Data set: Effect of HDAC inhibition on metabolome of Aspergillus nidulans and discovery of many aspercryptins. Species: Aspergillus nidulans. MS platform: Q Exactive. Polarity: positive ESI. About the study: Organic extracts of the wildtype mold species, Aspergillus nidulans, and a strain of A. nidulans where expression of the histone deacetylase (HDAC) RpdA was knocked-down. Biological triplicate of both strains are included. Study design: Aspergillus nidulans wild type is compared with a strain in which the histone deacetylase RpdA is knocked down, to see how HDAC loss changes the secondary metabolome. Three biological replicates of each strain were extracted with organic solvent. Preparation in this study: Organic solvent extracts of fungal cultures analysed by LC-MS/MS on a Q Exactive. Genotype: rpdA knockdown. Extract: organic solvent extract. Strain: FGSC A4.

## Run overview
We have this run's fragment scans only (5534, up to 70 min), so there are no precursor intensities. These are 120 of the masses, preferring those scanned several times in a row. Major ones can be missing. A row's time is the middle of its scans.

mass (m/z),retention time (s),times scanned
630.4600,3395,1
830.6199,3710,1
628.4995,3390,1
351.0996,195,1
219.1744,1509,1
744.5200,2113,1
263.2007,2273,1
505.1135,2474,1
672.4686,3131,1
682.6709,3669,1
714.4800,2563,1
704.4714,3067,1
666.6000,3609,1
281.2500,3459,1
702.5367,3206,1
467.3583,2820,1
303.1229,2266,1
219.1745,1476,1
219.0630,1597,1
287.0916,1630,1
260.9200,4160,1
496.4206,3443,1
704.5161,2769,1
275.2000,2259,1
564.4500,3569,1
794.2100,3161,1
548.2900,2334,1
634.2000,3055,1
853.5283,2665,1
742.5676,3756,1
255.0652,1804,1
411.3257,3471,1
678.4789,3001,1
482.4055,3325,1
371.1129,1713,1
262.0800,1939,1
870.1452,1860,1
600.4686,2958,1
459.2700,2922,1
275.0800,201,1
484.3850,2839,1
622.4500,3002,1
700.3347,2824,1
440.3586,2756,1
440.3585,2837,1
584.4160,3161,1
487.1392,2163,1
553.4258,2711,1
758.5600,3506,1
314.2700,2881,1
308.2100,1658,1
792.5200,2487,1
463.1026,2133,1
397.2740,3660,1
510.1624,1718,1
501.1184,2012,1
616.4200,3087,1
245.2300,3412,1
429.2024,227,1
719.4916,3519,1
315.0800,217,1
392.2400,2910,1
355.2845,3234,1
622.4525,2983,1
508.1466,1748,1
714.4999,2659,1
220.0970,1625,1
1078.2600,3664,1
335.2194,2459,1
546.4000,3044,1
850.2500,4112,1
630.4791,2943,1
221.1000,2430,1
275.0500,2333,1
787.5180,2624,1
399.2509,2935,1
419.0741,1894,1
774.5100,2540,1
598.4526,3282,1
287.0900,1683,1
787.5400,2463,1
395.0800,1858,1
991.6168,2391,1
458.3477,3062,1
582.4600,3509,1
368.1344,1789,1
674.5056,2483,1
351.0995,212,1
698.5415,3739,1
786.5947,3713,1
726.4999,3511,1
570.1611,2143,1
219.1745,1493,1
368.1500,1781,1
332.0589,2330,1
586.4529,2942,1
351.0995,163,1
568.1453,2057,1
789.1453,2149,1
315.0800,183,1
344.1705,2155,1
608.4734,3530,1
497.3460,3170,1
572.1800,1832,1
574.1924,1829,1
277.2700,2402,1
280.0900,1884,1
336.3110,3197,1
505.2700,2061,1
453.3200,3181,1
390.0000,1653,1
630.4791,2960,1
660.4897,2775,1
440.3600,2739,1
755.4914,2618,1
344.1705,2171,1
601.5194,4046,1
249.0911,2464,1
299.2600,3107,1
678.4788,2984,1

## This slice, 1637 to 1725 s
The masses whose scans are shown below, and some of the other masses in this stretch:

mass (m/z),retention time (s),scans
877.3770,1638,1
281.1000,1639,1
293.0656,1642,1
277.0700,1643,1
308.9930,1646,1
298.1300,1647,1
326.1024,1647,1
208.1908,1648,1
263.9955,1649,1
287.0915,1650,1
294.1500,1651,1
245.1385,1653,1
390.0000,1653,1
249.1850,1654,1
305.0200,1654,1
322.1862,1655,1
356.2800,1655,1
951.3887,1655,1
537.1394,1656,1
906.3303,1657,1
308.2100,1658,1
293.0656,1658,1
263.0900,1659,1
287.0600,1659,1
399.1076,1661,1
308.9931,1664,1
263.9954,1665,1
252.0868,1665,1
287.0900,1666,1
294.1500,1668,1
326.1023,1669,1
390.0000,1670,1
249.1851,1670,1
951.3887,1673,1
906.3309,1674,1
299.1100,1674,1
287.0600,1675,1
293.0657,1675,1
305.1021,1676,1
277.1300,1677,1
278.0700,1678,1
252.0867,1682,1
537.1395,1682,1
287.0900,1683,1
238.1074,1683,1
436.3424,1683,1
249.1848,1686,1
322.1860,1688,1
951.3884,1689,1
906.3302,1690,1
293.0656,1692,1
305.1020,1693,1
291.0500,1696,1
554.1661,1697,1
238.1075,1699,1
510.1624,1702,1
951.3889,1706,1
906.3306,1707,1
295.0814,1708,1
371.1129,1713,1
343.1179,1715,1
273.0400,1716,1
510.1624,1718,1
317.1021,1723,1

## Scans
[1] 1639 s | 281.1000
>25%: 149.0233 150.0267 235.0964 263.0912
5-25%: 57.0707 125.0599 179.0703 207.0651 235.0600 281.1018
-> The ion is C12H18NaO6+. Another ion of the same compound would help confirm this.

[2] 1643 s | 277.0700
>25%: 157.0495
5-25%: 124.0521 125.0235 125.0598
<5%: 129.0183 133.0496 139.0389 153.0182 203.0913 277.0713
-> Tentative composition C14H13O6+. (p = 0.53).
Peak assignments: 124.0521: C7H8O2+• | 125.0235: C6H5O3+ | 125.0598: C7H9O2+ | 139.0389: C7H7O3+ | 157.0495: C7H9O4+ | 277.0713: precursor

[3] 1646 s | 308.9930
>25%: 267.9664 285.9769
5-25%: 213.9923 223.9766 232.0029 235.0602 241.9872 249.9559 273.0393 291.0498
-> Reads as metal adduct ion. (p = 0.50)

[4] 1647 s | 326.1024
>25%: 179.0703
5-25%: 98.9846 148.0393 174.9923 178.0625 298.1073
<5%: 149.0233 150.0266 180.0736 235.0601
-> C18H16NO5+; most likely C18H15NO5 as [M+H]+. No structure assigned. (p = 0.75).
Peak assignments: 148.0393: C8H6NO2+ | 149.0233: C8H5O3+ | 178.0625: C10H10O3+• | 179.0703: C10H11O3+ | 298.1073: C17H16NO4+

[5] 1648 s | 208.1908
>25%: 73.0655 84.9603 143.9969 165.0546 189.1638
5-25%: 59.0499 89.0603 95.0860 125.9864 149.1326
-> C10H26NO3+; most likely C10H22O3 as [M+NH4]+. No structure assigned.

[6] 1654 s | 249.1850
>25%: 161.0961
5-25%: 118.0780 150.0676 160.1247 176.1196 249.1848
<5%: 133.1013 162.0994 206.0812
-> C16H25O2+; most likely C16H24O2 as [M+H]+. No structure assigned. (p = 0.77).
Peak assignments: 118.0780: C9H10+• | 150.0676: C9H10O2+• | 160.1247: C12H16+• | 161.0961: C11H13O+ | 176.1196: C12H16O+• | 249.1848: precursor

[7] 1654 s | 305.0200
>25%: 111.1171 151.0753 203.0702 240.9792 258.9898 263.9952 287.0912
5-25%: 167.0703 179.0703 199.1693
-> Not annotated.

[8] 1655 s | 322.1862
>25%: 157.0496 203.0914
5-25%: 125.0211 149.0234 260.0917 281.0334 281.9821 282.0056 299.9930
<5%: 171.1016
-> C14H28NO7+; most likely C14H24O7 as [M+NH4]+. No structure assigned. (p = 0.90).
Peak assignments: 149.0234: C8H5O3+ | 157.0496: C7H9O4+ | 171.1016: C9H15O3+ | 203.0914: C9H15O5+

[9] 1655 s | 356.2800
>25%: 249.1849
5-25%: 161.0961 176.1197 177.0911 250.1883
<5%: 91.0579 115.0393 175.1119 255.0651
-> C20H38NO4+; most likely C20H34O4 as [M+NH4]+. No structure assigned. Some main peaks are unassigned, so the spectrum may be mixed.

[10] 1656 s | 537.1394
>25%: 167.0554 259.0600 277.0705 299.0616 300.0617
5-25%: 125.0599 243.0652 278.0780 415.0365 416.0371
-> C28H25O11+; most likely C28H24O11 as [M+H]+. No structure assigned. (p = 0.79).
Peak assignments: 125.0599: C7H9O2+ | 167.0554: C5H11O6+ | 243.0652: C14H11O4+ | 259.0600: C14H11O5+ | 277.0705: C14H13O6+ | 299.0616: C9H15O11+ | 416.0371: C19H12O11+•

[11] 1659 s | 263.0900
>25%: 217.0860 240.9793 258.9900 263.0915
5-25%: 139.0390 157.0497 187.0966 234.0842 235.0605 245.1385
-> C14H15O5+; most likely C14H14O5 as [M+H]+. No structure assigned. Some main peaks are unassigned, so the spectrum may be mixed.

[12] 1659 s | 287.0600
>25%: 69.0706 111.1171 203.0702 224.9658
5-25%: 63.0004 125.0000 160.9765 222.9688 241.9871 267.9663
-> Low-mass fragments fit 69.0706 C5H9+.

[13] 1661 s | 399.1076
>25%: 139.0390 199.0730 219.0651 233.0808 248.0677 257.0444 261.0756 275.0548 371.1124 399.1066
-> The ion is C21H19O8+. (p = 0.99).
Peak assignments: 139.0390: C7H7O3+ | 219.0651: C12H11O4+ | 233.0808: C13H13O4+ | 248.0677: C13H12O5+• | 257.0444: C14H9O5+ | 261.0756: C14H13O5+ | 275.0548: C14H11O6+ | 371.1124: C20H19O7+ | 399.1066: precursor

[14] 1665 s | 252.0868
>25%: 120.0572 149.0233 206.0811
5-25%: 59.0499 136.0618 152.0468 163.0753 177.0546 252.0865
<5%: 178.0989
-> C12H14NO5+; most likely C12H13NO5 as [M+H]+. No structure assigned. (p = 0.81).
Peak assignments: 59.0499: C3H7O+ | 120.0572: C8H8O+• | 136.0618: C4H10NO4+ | 149.0233: C8H5O3+ | 152.0468: C8H8O3+• | 163.0753: C10H11O2+ | 177.0546: C10H9O3+ | 206.0811: C11H12NO3+ | 252.0865: precursor

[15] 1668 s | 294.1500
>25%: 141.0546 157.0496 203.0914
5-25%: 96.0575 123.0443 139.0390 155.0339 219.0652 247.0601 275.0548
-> Low-mass fragments fit 123.0443 C7H7O2+.

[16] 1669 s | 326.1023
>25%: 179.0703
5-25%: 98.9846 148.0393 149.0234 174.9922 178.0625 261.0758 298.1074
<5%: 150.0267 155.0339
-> C18H16NO5+; most likely C18H15NO5 as [M+H]+. No structure assigned. (p = 0.75).
Peak assignments: 148.0393: C8H6NO2+ | 149.0234: C8H5O3+ | 178.0625: C10H10O3+• | 179.0703: C10H11O3+ | 261.0758: C14H13O5+ | 298.1074: C17H16NO4+

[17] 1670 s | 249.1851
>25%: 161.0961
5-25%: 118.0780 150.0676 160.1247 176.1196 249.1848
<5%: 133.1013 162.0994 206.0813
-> The ion is C16H25O2+. (p = 0.98).
Peak assignments: 118.0780: C9H10+• | 150.0676: C9H10O2+• | 160.1247: C12H16+• | 161.0961: C11H13O+ | 176.1196: C12H16O+• | 249.1848: precursor

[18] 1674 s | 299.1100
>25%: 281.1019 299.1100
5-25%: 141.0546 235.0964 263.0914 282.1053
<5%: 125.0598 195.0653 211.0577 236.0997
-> The ion is C12H20NaO7+.

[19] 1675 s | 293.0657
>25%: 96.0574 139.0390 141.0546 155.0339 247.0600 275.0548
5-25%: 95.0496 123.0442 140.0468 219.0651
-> C14H13O7+; most likely C14H12O7 as [M+H]+. No structure assigned. (p = 0.92).
Peak assignments: 95.0496: C6H7O+ | 123.0442: C7H7O2+ | 139.0390: C7H7O3+ | 140.0468: C7H8O3+• | 141.0546: C7H9O3+ | 155.0339: C7H7O4+ | 219.0651: C12H11O4+ | 247.0600: C13H11O5+ | 275.0548: C14H11O6+

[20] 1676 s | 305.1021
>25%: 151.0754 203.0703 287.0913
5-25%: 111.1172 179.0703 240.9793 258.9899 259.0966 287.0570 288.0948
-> C16H17O6+; most likely C16H16O6 as [M+H]+. No structure assigned. (p = 0.99).
Peak assignments: 151.0754: C9H11O2+ | 179.0703: C10H11O3+ | 203.0703: C12H11O3+ | 259.0966: C15H15O4+ | 287.0913: C16H15O5+

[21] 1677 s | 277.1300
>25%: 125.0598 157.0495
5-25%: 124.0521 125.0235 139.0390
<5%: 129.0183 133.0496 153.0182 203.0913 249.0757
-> [M+H]+ of C12H20O7; a weak lead is Triethyl citrate, CCOC(=O)CC(O)(CC(=O)OCC)C(=O)OCC or something close to it. (p = 0.65).
Possible structures for C12H20O7 [M+H]+ (probability): Triethyl citrate, CCOC(=O)CC(O)(CC(=O)OCC)C(=O)OCC: 37% | none of these: 63%
Peak assignments: 124.0521: C7H8O2+• | 125.0235: C6H5O3+ | 125.0598: C7H9O2+ | 139.0390: C7H7O3+ | 157.0495: C7H9O4+

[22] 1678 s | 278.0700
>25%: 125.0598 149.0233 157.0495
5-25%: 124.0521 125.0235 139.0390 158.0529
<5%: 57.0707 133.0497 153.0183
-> Low-mass fragments fit 125.0235 C6H5O3+. Ranked ion formulas (unconfirmed): C10H16NO6S+ 0.19.

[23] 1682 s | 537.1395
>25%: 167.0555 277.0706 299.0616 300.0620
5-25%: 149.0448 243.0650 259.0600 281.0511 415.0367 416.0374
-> No annotation.

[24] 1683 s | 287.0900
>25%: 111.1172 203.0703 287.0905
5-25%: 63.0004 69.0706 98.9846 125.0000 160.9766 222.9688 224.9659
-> Tentative composition C16H15O5+.

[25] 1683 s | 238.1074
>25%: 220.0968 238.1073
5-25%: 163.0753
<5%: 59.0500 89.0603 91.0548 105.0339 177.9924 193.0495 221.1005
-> The ion is C12H16NO4+. (p = 1.00).
Peak assignments: 59.0500: C3H7O+ | 91.0548: C7H7+ | 105.0339: C7H5O+ | 163.0753: C10H11O2+ | 220.0968: C12H14NO3+ | 238.1073: precursor

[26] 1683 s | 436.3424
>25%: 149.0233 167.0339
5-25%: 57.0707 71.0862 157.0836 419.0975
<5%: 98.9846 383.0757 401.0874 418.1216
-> C26H46NO4+; most likely C26H42O4 as [M+NH4]+. No structure assigned. (p = 0.90).
Possible structures for C26H42O4 [M+NH4]+ (probability): Dinonyl phthalate, CCCCCCCCCOC(=O)c1ccccc1C(=O)OCCCCCCCCC: 11% | Octyl decyl phthalate, CCCCCCCCCCOC(=O)c1ccccc1C(=O)OCCCCCCCC: 5% | 1-O-heptyl 2-O-undecyl benzene-1,2-dicarboxylate, CCCCCCCCCCCOC(=O)c1ccccc1C(=O)OCCCCCCC: 4% | bis(2-ethylheptyl) benzene-1,2-dicarboxylate, CCCCCC(CC)COC(=O)c1ccccc1C(=O)OCC(CC)CCCCC: 3% | none of these: 77%
Peak assignments: 57.0707: C4H9+ | 71.0862: C5H11+ | 149.0233: C8H5O3+ | 167.0339: C8H7O4+

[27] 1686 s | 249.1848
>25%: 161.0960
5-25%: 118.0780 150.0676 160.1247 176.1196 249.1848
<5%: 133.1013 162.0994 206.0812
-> The ion is C16H25O2+. (p = 0.98).
Peak assignments: 118.0780: C9H10+• | 150.0676: C9H10O2+• | 160.1247: C12H16+• | 161.0960: C11H13O+ | 176.1196: C12H16O+• | 249.1848: precursor

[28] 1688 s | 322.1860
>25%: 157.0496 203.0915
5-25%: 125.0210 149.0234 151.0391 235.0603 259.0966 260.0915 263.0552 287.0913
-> C14H28NO7+; most likely C14H24O7 as [M+NH4]+. No structure assigned. (p = 0.94).
Peak assignments: 149.0234: C8H5O3+ | 151.0391: C8H7O3+ | 157.0496: C7H9O4+ | 203.0915: C9H15O5+

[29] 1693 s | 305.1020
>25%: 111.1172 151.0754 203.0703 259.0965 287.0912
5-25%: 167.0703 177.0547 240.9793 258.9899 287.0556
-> C16H17O6+; most likely C16H16O6 as [M+H]+. No structure assigned. (p = 0.97).
Peak assignments: 151.0754: C9H11O2+ | 167.0703: C9H11O3+ | 177.0547: C10H9O3+ | 203.0703: C12H11O3+ | 259.0965: C15H15O4+ | 287.0912: C16H15O5+

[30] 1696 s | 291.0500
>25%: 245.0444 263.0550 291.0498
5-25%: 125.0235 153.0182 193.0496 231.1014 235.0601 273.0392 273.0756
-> C14H11O7+; most likely C14H10O7 as [M+H]+. No structure assigned. (p = 0.96).
Peak assignments: 125.0235: C6H5O3+ | 153.0182: C7H5O4+ | 193.0496: C10H9O4+ | 235.0601: C12H11O5+ | 245.0444: C13H9O5+ | 263.0550: C13H11O6+ | 273.0392: C14H9O6+ | 291.0498: precursor

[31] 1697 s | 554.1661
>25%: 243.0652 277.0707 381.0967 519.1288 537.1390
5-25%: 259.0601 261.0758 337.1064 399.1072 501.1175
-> C28H28NO11+; most likely C28H24O11 as [M+NH4]+. No structure assigned. (p = 0.94).
Peak assignments: 243.0652: C14H11O4+ | 259.0601: C14H11O5+ | 261.0758: C14H13O5+ | 277.0707: C14H13O6+ | 381.0967: C21H17O7+ | 399.1072: C21H19O8+ | 501.1175: C28H21O9+ | 519.1288: C28H23O10+ | 537.1390: C28H25O11+

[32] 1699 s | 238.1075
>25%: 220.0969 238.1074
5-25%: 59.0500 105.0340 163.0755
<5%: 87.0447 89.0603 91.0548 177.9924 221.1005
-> The ion is C12H16NO4+. (p = 1.00).
Peak assignments: 59.0500: C3H7O+ | 87.0447: C4H7O2+ | 91.0548: C7H7+ | 105.0340: C7H5O+ | 163.0755: C10H11O2+ | 220.0969: C12H14NO3+ | 238.1074: precursor

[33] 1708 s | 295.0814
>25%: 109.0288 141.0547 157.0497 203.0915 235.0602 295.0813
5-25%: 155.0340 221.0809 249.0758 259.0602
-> The ion is C14H15O7+. (p = 0.99).
Peak assignments: 109.0288: C6H5O2+ | 141.0547: C7H9O3+ | 155.0340: C7H7O4+ | 157.0497: C7H9O4+ | 221.0809: C12H13O4+ | 235.0602: C12H11O5+ | 249.0758: C13H13O5+ | 259.0602: C14H11O5+ | 295.0813: precursor

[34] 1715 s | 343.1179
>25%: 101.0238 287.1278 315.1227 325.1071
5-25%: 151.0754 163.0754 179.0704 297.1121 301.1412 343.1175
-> The ion is C19H19O6+. (p = 1.00).
Peak assignments: 101.0238: C4H5O3+ | 151.0754: C9H11O2+ | 163.0754: C10H11O2+ | 179.0704: C10H11O3+ | 287.1278: C17H19O4+ | 297.1121: C18H17O4+ | 315.1227: C18H19O5+ | 325.1071: C19H17O5+ | 343.1175: precursor

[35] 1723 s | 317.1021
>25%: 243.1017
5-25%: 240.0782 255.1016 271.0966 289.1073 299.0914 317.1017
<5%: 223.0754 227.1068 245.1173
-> C17H17O6+; most likely C17H16O6 as [M+H]+. No structure assigned. (p = 0.98).
Peak assignments: 223.0754: C15H11O2+ | 240.0782: C15H12O3+• | 243.1017: C15H15O3+ | 245.1173: C15H17O3+ | 255.1016: C16H15O3+ | 271.0966: C16H15O4+ | 289.1073: C16H17O5+ | 299.0914: C17H15O5+ | 317.1017: precursor

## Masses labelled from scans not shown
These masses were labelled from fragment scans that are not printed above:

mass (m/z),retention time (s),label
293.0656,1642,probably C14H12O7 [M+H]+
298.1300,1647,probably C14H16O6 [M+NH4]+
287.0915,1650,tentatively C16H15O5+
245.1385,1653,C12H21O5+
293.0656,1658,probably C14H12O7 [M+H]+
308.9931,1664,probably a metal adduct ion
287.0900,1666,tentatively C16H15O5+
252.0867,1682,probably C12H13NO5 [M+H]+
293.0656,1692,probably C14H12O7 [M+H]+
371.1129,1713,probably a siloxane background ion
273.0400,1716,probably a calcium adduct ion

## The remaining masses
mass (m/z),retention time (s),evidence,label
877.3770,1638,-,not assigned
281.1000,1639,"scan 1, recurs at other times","probably C12H18NaO6+ (perhaps background, or a peak's tail)"
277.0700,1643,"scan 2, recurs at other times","tentatively C14H13O6+ (perhaps background, or a peak's tail)"
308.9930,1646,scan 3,probably a metal adduct ion
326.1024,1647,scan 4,probably C18H15NO5 [M+H]+
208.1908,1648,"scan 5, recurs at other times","probably C10H22O3 [M+NH4]+ (perhaps background, or a peak's tail)"
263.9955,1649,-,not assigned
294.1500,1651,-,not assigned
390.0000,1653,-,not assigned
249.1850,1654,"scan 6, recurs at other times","probably C16H24O2 [M+H]+ (perhaps background, or a peak's tail)"
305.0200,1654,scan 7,not assigned
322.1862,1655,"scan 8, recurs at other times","probably C14H24O7 [M+NH4]+ (perhaps background, or a peak's tail)"
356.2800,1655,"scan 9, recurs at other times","probably C20H34O4 [M+NH4]+ (the spectrum may be mixed) (perhaps background, or a peak's tail)"
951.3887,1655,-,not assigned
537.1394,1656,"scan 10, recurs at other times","probably C28H24O11 [M+H]+ (perhaps background, or a peak's tail)"
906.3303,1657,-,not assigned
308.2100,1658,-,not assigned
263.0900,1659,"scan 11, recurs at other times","probably C14H14O5 [M+H]+ (the spectrum may be mixed) (perhaps background, or a peak's tail)"
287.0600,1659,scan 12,not assigned
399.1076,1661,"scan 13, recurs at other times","C21H19O8+ (perhaps background, or a peak's tail)"
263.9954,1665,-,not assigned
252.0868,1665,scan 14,probably C12H13NO5 [M+H]+
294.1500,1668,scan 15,not assigned
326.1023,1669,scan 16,probably C18H15NO5 [M+H]+
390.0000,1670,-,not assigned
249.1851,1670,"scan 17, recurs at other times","C16H25O2+ (perhaps background, or a peak's tail)"
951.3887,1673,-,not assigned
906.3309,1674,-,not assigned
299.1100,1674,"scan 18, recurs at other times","probably C12H20NaO7+ (perhaps background, or a peak's tail)"
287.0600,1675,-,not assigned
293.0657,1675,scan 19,probably C14H12O7 [M+H]+
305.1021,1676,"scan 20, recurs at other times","probably C16H16O6 [M+H]+ (perhaps background, or a peak's tail)"
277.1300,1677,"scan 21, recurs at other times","tentatively Triethyl citrate or an isomer, C12H20O7 [M+H]+, usually a lab contaminant (perhaps background, or a peak's tail)"
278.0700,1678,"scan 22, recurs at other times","not assigned (perhaps background, or a peak's tail)"
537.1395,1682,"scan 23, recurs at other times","not assigned (perhaps background, or a peak's tail)"
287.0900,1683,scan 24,tentatively C16H15O5+
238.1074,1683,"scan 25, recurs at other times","C12H16NO4+ (perhaps background, or a peak's tail)"
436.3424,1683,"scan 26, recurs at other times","probably C26H42O4 [M+NH4]+ (perhaps background, or a peak's tail)"
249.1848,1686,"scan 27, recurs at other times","C16H25O2+ (perhaps background, or a peak's tail)"
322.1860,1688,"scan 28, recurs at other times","probably C14H24O7 [M+NH4]+ (perhaps background, or a peak's tail)"
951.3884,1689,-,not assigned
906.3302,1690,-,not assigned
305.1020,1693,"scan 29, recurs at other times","probably C16H16O6 [M+H]+ (perhaps background, or a peak's tail)"
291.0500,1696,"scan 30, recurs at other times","probably C14H10O7 [M+H]+ (perhaps background, or a peak's tail)"
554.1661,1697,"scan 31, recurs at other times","probably C28H24O11 [M+NH4]+ (perhaps background, or a peak's tail)"
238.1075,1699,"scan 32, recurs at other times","C12H16NO4+ (perhaps background, or a peak's tail)"
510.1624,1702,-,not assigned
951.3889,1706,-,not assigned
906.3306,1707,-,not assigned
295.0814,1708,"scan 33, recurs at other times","C14H15O7+ (perhaps background, or a peak's tail)"
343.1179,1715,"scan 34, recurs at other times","C19H19O6+ (perhaps background, or a peak's tail)"
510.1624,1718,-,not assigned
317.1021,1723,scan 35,probably C17H16O6 [M+H]+